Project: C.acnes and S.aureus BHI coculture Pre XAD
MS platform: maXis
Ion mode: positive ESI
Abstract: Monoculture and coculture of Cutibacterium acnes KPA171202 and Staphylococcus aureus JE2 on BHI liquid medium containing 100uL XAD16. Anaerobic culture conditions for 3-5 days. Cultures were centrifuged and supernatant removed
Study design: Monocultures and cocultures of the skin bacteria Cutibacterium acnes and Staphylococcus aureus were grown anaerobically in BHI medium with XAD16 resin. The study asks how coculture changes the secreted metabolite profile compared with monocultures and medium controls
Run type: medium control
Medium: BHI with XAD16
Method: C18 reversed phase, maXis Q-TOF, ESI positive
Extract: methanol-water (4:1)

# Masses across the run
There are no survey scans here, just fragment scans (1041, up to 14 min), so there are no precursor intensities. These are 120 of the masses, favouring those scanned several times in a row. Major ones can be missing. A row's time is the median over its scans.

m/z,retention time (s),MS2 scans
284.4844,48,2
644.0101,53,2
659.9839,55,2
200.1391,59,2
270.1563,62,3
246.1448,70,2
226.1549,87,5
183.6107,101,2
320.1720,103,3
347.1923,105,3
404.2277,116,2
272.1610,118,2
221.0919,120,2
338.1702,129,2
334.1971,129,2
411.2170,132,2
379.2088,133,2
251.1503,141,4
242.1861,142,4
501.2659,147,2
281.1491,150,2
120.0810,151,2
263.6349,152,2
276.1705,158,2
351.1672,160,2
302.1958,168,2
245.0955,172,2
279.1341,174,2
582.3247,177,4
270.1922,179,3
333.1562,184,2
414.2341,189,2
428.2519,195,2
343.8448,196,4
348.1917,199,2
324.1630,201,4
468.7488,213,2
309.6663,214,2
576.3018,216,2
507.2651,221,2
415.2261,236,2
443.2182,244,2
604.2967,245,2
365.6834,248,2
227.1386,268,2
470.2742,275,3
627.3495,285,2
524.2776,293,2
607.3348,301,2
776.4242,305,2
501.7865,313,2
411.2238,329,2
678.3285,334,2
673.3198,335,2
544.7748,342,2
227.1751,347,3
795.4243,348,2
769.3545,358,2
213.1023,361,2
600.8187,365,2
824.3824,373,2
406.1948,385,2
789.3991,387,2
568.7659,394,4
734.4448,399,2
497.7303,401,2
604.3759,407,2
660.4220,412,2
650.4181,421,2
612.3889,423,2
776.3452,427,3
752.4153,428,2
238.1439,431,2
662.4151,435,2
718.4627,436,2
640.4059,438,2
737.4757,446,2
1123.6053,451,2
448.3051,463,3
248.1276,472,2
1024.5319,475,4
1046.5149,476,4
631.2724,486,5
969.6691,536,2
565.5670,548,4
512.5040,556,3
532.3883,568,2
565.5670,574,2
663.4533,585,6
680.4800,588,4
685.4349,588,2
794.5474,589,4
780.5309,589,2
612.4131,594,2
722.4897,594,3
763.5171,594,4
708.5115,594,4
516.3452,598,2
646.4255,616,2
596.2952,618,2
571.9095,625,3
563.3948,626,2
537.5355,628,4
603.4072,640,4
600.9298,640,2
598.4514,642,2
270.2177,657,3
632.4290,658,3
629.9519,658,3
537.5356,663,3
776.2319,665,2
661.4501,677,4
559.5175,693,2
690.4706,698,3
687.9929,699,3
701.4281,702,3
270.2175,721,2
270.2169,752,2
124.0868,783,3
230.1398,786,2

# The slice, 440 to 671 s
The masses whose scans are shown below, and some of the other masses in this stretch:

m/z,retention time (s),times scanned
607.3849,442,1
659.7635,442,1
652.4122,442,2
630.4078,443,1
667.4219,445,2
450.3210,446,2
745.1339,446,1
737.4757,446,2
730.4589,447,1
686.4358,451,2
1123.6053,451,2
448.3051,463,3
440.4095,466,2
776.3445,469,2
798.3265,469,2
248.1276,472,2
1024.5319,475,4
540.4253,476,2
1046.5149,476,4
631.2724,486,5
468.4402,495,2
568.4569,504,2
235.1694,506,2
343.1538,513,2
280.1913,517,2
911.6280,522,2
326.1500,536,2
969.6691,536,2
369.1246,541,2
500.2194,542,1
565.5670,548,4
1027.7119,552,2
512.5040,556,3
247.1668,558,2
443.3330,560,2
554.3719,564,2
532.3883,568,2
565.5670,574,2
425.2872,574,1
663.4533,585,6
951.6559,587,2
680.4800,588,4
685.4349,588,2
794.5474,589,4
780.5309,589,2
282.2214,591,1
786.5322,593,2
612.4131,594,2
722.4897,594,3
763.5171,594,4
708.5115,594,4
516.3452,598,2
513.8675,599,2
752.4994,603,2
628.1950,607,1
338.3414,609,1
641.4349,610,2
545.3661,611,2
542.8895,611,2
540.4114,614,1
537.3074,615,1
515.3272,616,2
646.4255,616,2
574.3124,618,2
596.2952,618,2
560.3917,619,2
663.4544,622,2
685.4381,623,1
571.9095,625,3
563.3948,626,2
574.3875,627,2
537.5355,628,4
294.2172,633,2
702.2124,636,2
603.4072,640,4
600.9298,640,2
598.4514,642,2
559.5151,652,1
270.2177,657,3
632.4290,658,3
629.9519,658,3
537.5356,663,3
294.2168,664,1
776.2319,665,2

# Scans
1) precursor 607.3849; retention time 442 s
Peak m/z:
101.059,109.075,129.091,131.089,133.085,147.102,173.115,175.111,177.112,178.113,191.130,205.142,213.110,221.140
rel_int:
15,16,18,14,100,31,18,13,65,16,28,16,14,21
Ion formula probably C34H55O9+. A better scan would help confirm this.

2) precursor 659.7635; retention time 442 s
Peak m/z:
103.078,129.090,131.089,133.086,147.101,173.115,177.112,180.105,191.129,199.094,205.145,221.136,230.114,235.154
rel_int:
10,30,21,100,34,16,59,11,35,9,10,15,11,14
Small ions: 147.101 C7H15O3+, 133.086 C6H13O3+, 129.090 C7H13O2+. No formula scored well. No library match.

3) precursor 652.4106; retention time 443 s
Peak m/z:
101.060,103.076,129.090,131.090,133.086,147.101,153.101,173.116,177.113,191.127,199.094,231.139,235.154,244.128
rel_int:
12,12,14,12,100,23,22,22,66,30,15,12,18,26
Tentatively HO-PEG14-OH, OCCOCCOCCOCCOCCOCCOCCOCCOCCOCCOCCOCCOCCOCCO or a related isomer (C28H58O15, [M+NH4]+). Confidence 0.65.
Candidates for C28H58O15 [M+NH4]+, with the chance of each:
HO-PEG14-OH, OCCOCCOCCOCCOCCOCCOCCOCCOCCOCCOCCOCCOCCOCCO 0.48
something else 0.52
Assigned peaks:
103.076 = C5H11O2+
129.090 = C7H13O2+
133.086 = C6H13O3+
147.101 = C7H15O3+
177.113 = C8H17O4+
191.127 = C9H19O4+
235.154 = C11H23O5+

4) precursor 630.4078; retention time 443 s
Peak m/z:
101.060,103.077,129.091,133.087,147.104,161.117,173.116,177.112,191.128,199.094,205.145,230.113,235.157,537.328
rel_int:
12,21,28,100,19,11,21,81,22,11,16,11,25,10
Ion formula probably C29H60NO13+. This spectrum alone may not be enough to confirm it. Confidence 0.51.
Assigned peaks:
101.060 = C5H9O2+
129.091 = C7H13O2+
133.087 = C6H13O3+
161.117 = C8H17O3+
173.116 = C9H17O3+
177.112 = C8H17O4+
191.128 = C9H19O4+
205.145 = C13H19NO+•
235.157 = C14H21NO2+•
537.328 = C26H49O11+

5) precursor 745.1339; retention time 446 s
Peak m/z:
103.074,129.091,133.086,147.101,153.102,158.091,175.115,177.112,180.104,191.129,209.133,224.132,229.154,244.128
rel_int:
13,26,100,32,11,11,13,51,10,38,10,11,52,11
Small ions: 158.091 C6H12N3O2+, 153.102 C8H13N2O+, 133.086 C6H13O3+, 129.091 C7H13O2+. No formula scored well. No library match.

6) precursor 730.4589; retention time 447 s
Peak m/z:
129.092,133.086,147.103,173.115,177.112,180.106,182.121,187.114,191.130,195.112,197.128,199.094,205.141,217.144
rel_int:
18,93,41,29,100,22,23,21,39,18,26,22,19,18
Small ions: 133.086 C6H13O3+. No formula scored well. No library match.

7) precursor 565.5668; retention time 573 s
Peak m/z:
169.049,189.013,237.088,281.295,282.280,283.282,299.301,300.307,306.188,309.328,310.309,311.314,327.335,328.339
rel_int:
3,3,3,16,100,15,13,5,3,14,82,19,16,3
[M+H]+ of C36H72N2O2; probably N-[2-(hexadecanoylamino)ethyl]octadecanamide, CCCCCCCCCCCCCCCCCC(=O)NCCNC(=O)CCCCCCCCCCCCCCC or a near isomer. Confidence 0.73. Likely class: Fatty Acyls. A better scan would help confirm this.
Assigned peaks:
281.295 = C18H37N2+
282.280 = C18H36NO+
310.309 = C20H40NO+
327.335 = C20H43N2O+

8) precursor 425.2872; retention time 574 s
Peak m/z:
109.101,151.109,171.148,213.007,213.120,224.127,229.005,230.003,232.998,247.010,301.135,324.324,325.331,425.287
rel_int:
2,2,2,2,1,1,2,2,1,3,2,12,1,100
Small ions: 109.101 C8H13+. No formula scored well. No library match.

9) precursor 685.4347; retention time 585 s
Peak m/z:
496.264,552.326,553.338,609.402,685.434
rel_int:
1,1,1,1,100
Ion formula probably C42H63NaO4P+. Another ion of the same compound would help confirm this.

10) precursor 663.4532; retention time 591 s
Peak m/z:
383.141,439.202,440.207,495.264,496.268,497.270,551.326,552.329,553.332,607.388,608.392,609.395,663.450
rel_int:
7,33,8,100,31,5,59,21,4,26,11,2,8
[M+H]+ of Tris(2,4-di-tert-butylphenyl)phosphate (C42H63O4P); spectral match. CC(C)(C)c1ccc(OP(=O)(Oc2ccc(C(C)(C)C)cc2C(C)(C)C)Oc2ccc(C(C)(C)C)cc2C(C)(C)C)c(C(C)(C)C)c1. (Organic acids and derivatives > Organic phosphoric acids and derivatives).
Assigned peaks:
383.141 = C22H24O4P+
439.202 = C26H32O4P+
495.264 = C30H40O4P+
551.326 = C34H48O4P+
607.388 = C38H56O4P+
663.450 = C42H64O4P+ precursor

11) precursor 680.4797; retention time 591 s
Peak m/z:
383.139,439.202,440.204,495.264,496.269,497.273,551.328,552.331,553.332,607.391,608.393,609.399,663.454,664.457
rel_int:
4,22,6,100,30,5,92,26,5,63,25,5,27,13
Elutes with scan 10, and together they fit one molecule, C42H63O4P, as [M+H]+ there and [M+NH4]+ here. Likely Tris(2,4-di-tert-butylphenyl)phosphate, CC(C)(C)c1ccc(OP(=O)(Oc2ccc(C(C)(C)C)cc2C(C)(C)C)Oc2ccc(C(C)(C)C)cc2C(C)(C)C)c(C(C)(C)C)c1 (C42H63O4P, [M+NH4]+). Confidence 0.80. Likely class: Organic phosphoric acids and derivatives.
Candidates for C42H63O4P [M+NH4]+, with the chance of each:
Tris(2,4-di-tert-butylphenyl)phosphate, CC(C)(C)c1ccc(OP(=O)(Oc2ccc(C(C)(C)C)cc2C(C)(C)C)Oc2ccc(C(C)(C)C)cc2C(C)(C)C)c(C(C)(C)C)c1 0.80
something else 0.20
Assigned peaks:
383.139 = C22H24O4P+
439.202 = C26H32O4P+
495.264 = C30H40O4P+
551.328 = C34H48O4P+
607.391 = C38H56O4P+
663.454 = C42H64O4P+

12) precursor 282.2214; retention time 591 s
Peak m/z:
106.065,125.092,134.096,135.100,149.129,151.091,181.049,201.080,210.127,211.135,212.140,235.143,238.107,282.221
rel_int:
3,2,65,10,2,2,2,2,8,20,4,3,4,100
C20H28N+; most likely C20H27N as [M+H]+. No structure assigned. A better scan would help confirm this. Confidence 0.81.
Candidates for C20H27N [M+H]+, with the chance of each:
N-phenyl-4-(2,4,4-trimethylpentan-2-yl)aniline, CC(C)(C)CC(C)(C)c1ccc(Nc2ccccc2)cc1 0.17
DBDPA, CC(C)(C)c1ccc(Nc2ccc(C(C)(C)C)cc2)cc1 0.13
N-butan-2-yl-2,4,6-trimethyl-N-(4-methylphenyl)aniline, CCC(C)N(c1ccc(C)cc1)c1c(C)cc(C)cc1C 0.04
something else 0.66
Assigned peaks:
106.065 = C7H8N+
134.096 = C9H12N+
210.127 = C15H16N+
211.135 = C15H17N+•
282.221 = C20H28N+ precursor

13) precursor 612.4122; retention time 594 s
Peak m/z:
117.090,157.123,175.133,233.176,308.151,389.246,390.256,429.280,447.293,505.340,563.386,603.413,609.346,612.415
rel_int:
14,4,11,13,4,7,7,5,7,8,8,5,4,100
No formula scored well. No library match.

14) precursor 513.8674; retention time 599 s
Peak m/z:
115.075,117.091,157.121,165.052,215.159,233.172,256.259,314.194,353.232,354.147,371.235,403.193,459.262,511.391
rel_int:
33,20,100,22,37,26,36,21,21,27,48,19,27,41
Small ions: 117.091 C6H13O2+, 115.075 C6H11O2+. No formula scored well. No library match.

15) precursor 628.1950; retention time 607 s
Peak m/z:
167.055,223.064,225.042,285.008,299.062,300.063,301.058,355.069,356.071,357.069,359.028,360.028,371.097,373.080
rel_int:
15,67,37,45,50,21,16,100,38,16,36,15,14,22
Likely siloxane background ion. Confidence 0.95.

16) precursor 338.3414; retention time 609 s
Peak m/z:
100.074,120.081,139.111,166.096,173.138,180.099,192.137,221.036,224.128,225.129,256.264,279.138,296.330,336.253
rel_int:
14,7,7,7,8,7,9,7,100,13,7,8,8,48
Small ions: 139.111 C9H15O+. No formula scored well. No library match.

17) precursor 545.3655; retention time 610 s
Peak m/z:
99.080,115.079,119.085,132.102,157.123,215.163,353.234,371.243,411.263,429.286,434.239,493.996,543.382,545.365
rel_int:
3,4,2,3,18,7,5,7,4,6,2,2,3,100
Ion formula probably C27H54NaO9+. Another ion of the same compound would help confirm this.

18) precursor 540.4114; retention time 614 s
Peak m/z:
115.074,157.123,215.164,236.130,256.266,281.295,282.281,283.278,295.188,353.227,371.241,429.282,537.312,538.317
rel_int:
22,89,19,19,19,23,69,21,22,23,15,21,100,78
Ion formula probably C27H58NO9+. A better scan would help confirm this.

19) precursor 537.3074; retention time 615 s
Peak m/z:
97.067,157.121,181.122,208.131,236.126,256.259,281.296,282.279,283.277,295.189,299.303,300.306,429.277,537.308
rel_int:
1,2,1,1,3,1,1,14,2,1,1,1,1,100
Ion formula probably C31H47NaO4P+. Another ion of the same compound would help confirm this.

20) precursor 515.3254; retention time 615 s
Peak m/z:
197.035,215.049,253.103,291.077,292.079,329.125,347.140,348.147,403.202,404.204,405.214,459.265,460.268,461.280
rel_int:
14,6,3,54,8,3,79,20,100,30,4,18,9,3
C31H48O4P+; most likely C31H47O4P as [M+H]+. No structure assigned. Confidence 0.89.
Candidates for C31H47O4P [M+H]+, with the chance of each:
CC(=O)CP(=O)(Oc1ccc(C(C)(C)C)cc1C(C)(C)C)Oc1ccc(C(C)(C)C)cc1C(C)(C)C (in silico) 0.06
CC(C)(C)c1cc2c(c(C(C)(C)C)c1)OP(=O)(O)Oc1c(cc(C(C)(C)C)cc1C(C)(C)C)CCC2 0.06
something else 0.88
Assigned peaks:
197.035 = C9H10O3P+
291.077 = C15H16O4P+
347.140 = C19H24O4P+
403.202 = C23H32O4P+
459.265 = C27H40O4P+

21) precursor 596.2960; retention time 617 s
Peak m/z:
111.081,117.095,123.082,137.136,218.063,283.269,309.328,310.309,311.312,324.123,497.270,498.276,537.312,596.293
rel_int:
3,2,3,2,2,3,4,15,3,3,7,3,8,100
Small ions: 111.081 C7H11O+. No formula scored well. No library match.

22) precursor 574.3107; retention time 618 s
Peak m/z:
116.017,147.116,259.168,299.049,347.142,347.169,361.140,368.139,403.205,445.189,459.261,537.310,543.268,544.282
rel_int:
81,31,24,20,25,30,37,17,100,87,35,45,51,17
Precursor loses CH5N to 543.268. Small ions: 147.116 C11H15+. No formula scored well. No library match.

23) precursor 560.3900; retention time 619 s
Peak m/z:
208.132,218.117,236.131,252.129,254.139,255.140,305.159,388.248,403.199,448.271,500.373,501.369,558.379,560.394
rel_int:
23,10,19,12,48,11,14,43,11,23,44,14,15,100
Ion formula probably C31H55NNaO6+. A better scan would help confirm this.

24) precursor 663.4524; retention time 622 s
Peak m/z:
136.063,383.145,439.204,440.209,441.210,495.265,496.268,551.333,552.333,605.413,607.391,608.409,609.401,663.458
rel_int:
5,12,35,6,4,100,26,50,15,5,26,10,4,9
[M+H]+ of Tris(2,4-di-tert-butylphenyl)phosphate (C42H63O4P); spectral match. CC(C)(C)c1ccc(OP(=O)(Oc2ccc(C(C)(C)C)cc2C(C)(C)C)Oc2ccc(C(C)(C)C)cc2C(C)(C)C)c(C(C)(C)C)c1. Class: Organic acids and derivatives / Organic phosphoric acids and derivatives.
Assigned peaks:
439.204 = C26H32O4P+
495.265 = C30H40O4P+
552.333 = C34H49O4P+•
607.391 = C38H56O4P+
663.458 = C42H64O4P+ precursor

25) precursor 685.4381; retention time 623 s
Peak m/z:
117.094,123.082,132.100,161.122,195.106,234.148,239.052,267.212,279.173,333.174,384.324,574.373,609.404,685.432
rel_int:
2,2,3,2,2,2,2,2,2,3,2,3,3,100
Comes out with scan 24, and the two masses fit one molecule, C42H63O4P, as [M+H]+ there and [M+Na]+ here. That would make the ion C42H63NaO4P+.

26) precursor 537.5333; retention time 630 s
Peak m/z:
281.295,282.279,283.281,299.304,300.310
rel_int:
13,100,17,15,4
Tentatively N-[2-(hexadecanoylamino)ethyl]hexadecanamide, CCCCCCCCCCCCCCCC(=O)NCCNC(=O)CCCCCCCCCCCCCCC or a related isomer (C34H68N2O2, [M+H]+). Confidence 0.68. Likely class: Fatty Acyls.
Assigned peaks:
281.295 = C18H37N2+
282.279 = C18H36NO+
299.304 = C18H39N2O+

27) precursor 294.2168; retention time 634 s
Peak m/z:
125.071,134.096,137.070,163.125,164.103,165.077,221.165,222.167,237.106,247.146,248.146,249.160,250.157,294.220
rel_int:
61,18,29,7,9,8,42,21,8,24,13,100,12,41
Ion formula probably C16H28N3O2+. A better scan would help confirm this. Confidence 0.66.
Assigned peaks:
125.071 = C6H9N2O+
134.096 = C9H12N+
137.070 = C7H9N2O+
221.165 = C13H21N2O+
249.160 = C14H21N2O2+
294.220 = C16H28N3O2+ precursor

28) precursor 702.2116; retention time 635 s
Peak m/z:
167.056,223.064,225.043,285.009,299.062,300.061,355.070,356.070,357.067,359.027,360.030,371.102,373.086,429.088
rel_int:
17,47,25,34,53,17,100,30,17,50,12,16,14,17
Likely siloxane background ion. Confidence 0.95.

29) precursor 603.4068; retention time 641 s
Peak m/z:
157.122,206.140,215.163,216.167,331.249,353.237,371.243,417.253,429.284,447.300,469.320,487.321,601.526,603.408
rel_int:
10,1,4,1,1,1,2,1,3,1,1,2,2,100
C30H60NaO10+; most likely C30H60O10 as [M+Na]+. No structure assigned. A better scan would help confirm this. Confidence 0.79.
Assigned peaks:
157.122 = C9H17O2+
215.163 = C12H23O3+
487.321 = C24H48NaO8+
603.408 = C30H60NaO10+ precursor

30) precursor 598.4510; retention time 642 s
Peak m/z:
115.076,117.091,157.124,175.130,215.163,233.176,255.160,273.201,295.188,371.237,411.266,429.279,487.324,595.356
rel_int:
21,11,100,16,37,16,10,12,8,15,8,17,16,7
Appears at about the same time as scan 29, and together they fit one molecule, C30H60O10, as [M+Na]+ there and [M+NH4]+ here. So this ion is probably C30H64NO10+.

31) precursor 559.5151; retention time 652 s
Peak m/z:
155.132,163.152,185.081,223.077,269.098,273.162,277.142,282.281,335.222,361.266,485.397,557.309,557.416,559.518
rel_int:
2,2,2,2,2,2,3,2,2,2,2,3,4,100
The ion is C34H68N2NaO2+. Another ion of the same compound would help confirm this.

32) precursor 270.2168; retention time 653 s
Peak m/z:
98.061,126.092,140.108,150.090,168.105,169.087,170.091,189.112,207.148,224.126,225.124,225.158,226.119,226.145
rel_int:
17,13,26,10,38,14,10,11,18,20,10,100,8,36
The ion is C14H28N3O2+. A better scan would help confirm this.

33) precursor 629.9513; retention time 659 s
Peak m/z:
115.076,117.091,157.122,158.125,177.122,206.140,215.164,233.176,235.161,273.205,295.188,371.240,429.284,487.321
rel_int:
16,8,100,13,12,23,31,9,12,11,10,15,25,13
Small ions: 157.122 C9H17O2+, 117.091 C6H13O2+. No formula scored well. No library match.

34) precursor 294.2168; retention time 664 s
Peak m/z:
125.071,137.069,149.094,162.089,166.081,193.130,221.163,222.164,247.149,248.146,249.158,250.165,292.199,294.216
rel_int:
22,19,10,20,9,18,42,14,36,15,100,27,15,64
Ion formula probably C16H28N3O2+. A better scan would help confirm this.

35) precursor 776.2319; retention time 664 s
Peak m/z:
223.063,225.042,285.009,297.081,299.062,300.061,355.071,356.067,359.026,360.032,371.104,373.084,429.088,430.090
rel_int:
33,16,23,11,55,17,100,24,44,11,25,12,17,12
Likely siloxane background ion. Confidence 0.95.

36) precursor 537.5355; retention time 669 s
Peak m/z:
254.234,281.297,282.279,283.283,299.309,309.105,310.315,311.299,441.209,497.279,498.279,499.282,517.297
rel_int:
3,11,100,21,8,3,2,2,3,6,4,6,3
Tentatively N-[2-(hexadecanoylamino)ethyl]hexadecanamide, CCCCCCCCCCCCCCCC(=O)NCCNC(=O)CCCCCCCCCCCCCCC or a related isomer (C34H68N2O2, [M+H]+). Confidence 0.67. Likely class: Fatty Acyls. A better scan would help confirm this.
Assigned peaks:
282.279 = C18H36NO+

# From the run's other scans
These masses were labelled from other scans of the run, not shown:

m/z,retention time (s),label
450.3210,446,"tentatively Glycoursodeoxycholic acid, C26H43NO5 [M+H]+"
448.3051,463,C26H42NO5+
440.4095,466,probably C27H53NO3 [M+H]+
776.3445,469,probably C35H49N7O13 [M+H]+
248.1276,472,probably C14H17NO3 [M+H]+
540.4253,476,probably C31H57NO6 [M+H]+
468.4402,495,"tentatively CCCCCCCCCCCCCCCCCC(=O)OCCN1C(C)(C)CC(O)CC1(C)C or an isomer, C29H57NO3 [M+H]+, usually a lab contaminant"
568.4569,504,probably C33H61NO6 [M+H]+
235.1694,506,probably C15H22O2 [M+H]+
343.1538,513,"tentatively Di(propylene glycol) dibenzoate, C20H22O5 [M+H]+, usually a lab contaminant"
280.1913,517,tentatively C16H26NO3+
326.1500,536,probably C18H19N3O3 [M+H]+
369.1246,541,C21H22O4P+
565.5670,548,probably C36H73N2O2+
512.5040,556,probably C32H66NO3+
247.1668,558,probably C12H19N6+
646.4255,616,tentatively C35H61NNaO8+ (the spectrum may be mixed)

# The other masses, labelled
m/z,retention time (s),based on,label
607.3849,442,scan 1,tentatively C34H55O9+
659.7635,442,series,"probably an ethoxylated polymer, in a series with steps of C2H4O"
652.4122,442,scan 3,"tentatively HO-PEG14-OH or an isomer, C28H58O15 [M+NH4]+, usually a lab contaminant"
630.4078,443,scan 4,tentatively C29H60NO13+
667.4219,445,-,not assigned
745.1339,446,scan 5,not assigned
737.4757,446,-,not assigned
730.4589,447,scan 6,not assigned
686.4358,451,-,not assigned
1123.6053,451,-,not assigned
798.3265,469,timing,probably [M+Na]+ of the molecule that gives 776.3445 (C35H49N7O13)
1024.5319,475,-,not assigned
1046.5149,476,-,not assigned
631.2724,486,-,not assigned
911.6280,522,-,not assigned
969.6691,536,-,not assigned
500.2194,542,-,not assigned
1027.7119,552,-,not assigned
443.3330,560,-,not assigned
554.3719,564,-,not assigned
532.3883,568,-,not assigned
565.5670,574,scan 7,"likely N-[2-(hexadecanoylamino)ethyl]octadecanamide or an isomer, C36H72N2O2 [M+H]+, usually a lab contaminant"
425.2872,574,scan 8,not assigned
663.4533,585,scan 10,"putatively Tris(2,4-di-tert-butylphenyl)phosphate, C42H63O4P [M+H]+, usually a lab contaminant"
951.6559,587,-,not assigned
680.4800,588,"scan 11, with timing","probably [M+NH4]+ of the molecule that gives 663.4533 (putatively Tris(2,4-di-tert-butylphenyl)phosphate), usually a lab contaminant"
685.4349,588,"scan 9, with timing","probably [M+Na]+ of the molecule that gives 663.4533 (putatively Tris(2,4-di-tert-butylphenyl)phosphate), usually a lab contaminant"
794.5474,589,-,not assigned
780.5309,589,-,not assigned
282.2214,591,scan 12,probably C20H27N [M+H]+
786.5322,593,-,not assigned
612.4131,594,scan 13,not assigned
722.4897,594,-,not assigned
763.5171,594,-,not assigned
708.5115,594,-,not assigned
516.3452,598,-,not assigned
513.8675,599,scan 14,not assigned
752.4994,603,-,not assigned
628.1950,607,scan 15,probably a siloxane background ion
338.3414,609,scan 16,not assigned
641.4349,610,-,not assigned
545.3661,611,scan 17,tentatively C27H54NaO9+
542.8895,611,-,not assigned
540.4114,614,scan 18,tentatively C27H58NO9+
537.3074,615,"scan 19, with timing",probably [M+Na]+ of the molecule that gives 515.3272 (C31H47O4P)
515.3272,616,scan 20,probably C31H47O4P [M+H]+
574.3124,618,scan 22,not assigned
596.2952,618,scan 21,not assigned
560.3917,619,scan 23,tentatively C31H55NNaO6+
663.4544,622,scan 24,"putatively Tris(2,4-di-tert-butylphenyl)phosphate, C42H63O4P [M+H]+, usually a lab contaminant"
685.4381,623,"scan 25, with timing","probably [M+Na]+ of the molecule that gives 663.4544 (putatively Tris(2,4-di-tert-butylphenyl)phosphate), usually a lab contaminant"
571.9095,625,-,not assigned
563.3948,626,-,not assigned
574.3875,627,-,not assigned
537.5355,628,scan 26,"tentatively N-[2-(hexadecanoylamino)ethyl]hexadecanamide or an isomer, C34H68N2O2 [M+H]+, usually a lab contaminant"
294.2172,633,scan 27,tentatively C16H28N3O2+
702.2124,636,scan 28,probably a siloxane background ion
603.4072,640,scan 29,probably C30H60O10 [M+Na]+
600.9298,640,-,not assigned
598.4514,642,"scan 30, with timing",probably [M+NH4]+ of the molecule that gives 603.4072 (C30H60O10)
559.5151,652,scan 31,probably C34H68N2NaO2+
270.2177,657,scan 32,probably C14H28N3O2+
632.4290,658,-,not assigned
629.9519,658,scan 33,not assigned
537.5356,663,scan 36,"tentatively N-[2-(hexadecanoylamino)ethyl]hexadecanamide or an isomer, C34H68N2O2 [M+H]+, usually a lab contaminant"
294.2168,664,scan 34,tentatively C16H28N3O2+
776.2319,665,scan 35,probably a siloxane background ion

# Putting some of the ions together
- At 469 s, 2 masses probably come from one molecule, C35H49N7O13: 776.3445 [M+H]+ and 798.3265 [M+Na]+.
- At 585 s, 3 masses probably come from one molecule, putatively Tris(2,4-di-tert-butylphenyl)phosphate (C42H63O4P), usually a lab contaminant: 663.4533 [M+H]+, 685.4349 [M+Na]+ and 680.4800 [M+NH4]+.
- At 616 s, 2 masses probably come from one molecule, C31H47O4P: 515.3272 [M+H]+ and 537.3074 [M+Na]+.
- At 622 s, 2 masses probably come from one molecule, putatively Tris(2,4-di-tert-butylphenyl)phosphate (C42H63O4P), usually a lab contaminant: 663.4544 [M+H]+ and 685.4381 [M+Na]+.
- At 640 s, 2 masses probably come from one molecule, C30H60O10: 603.4072 [M+Na]+ and 598.4514 [M+NH4]+.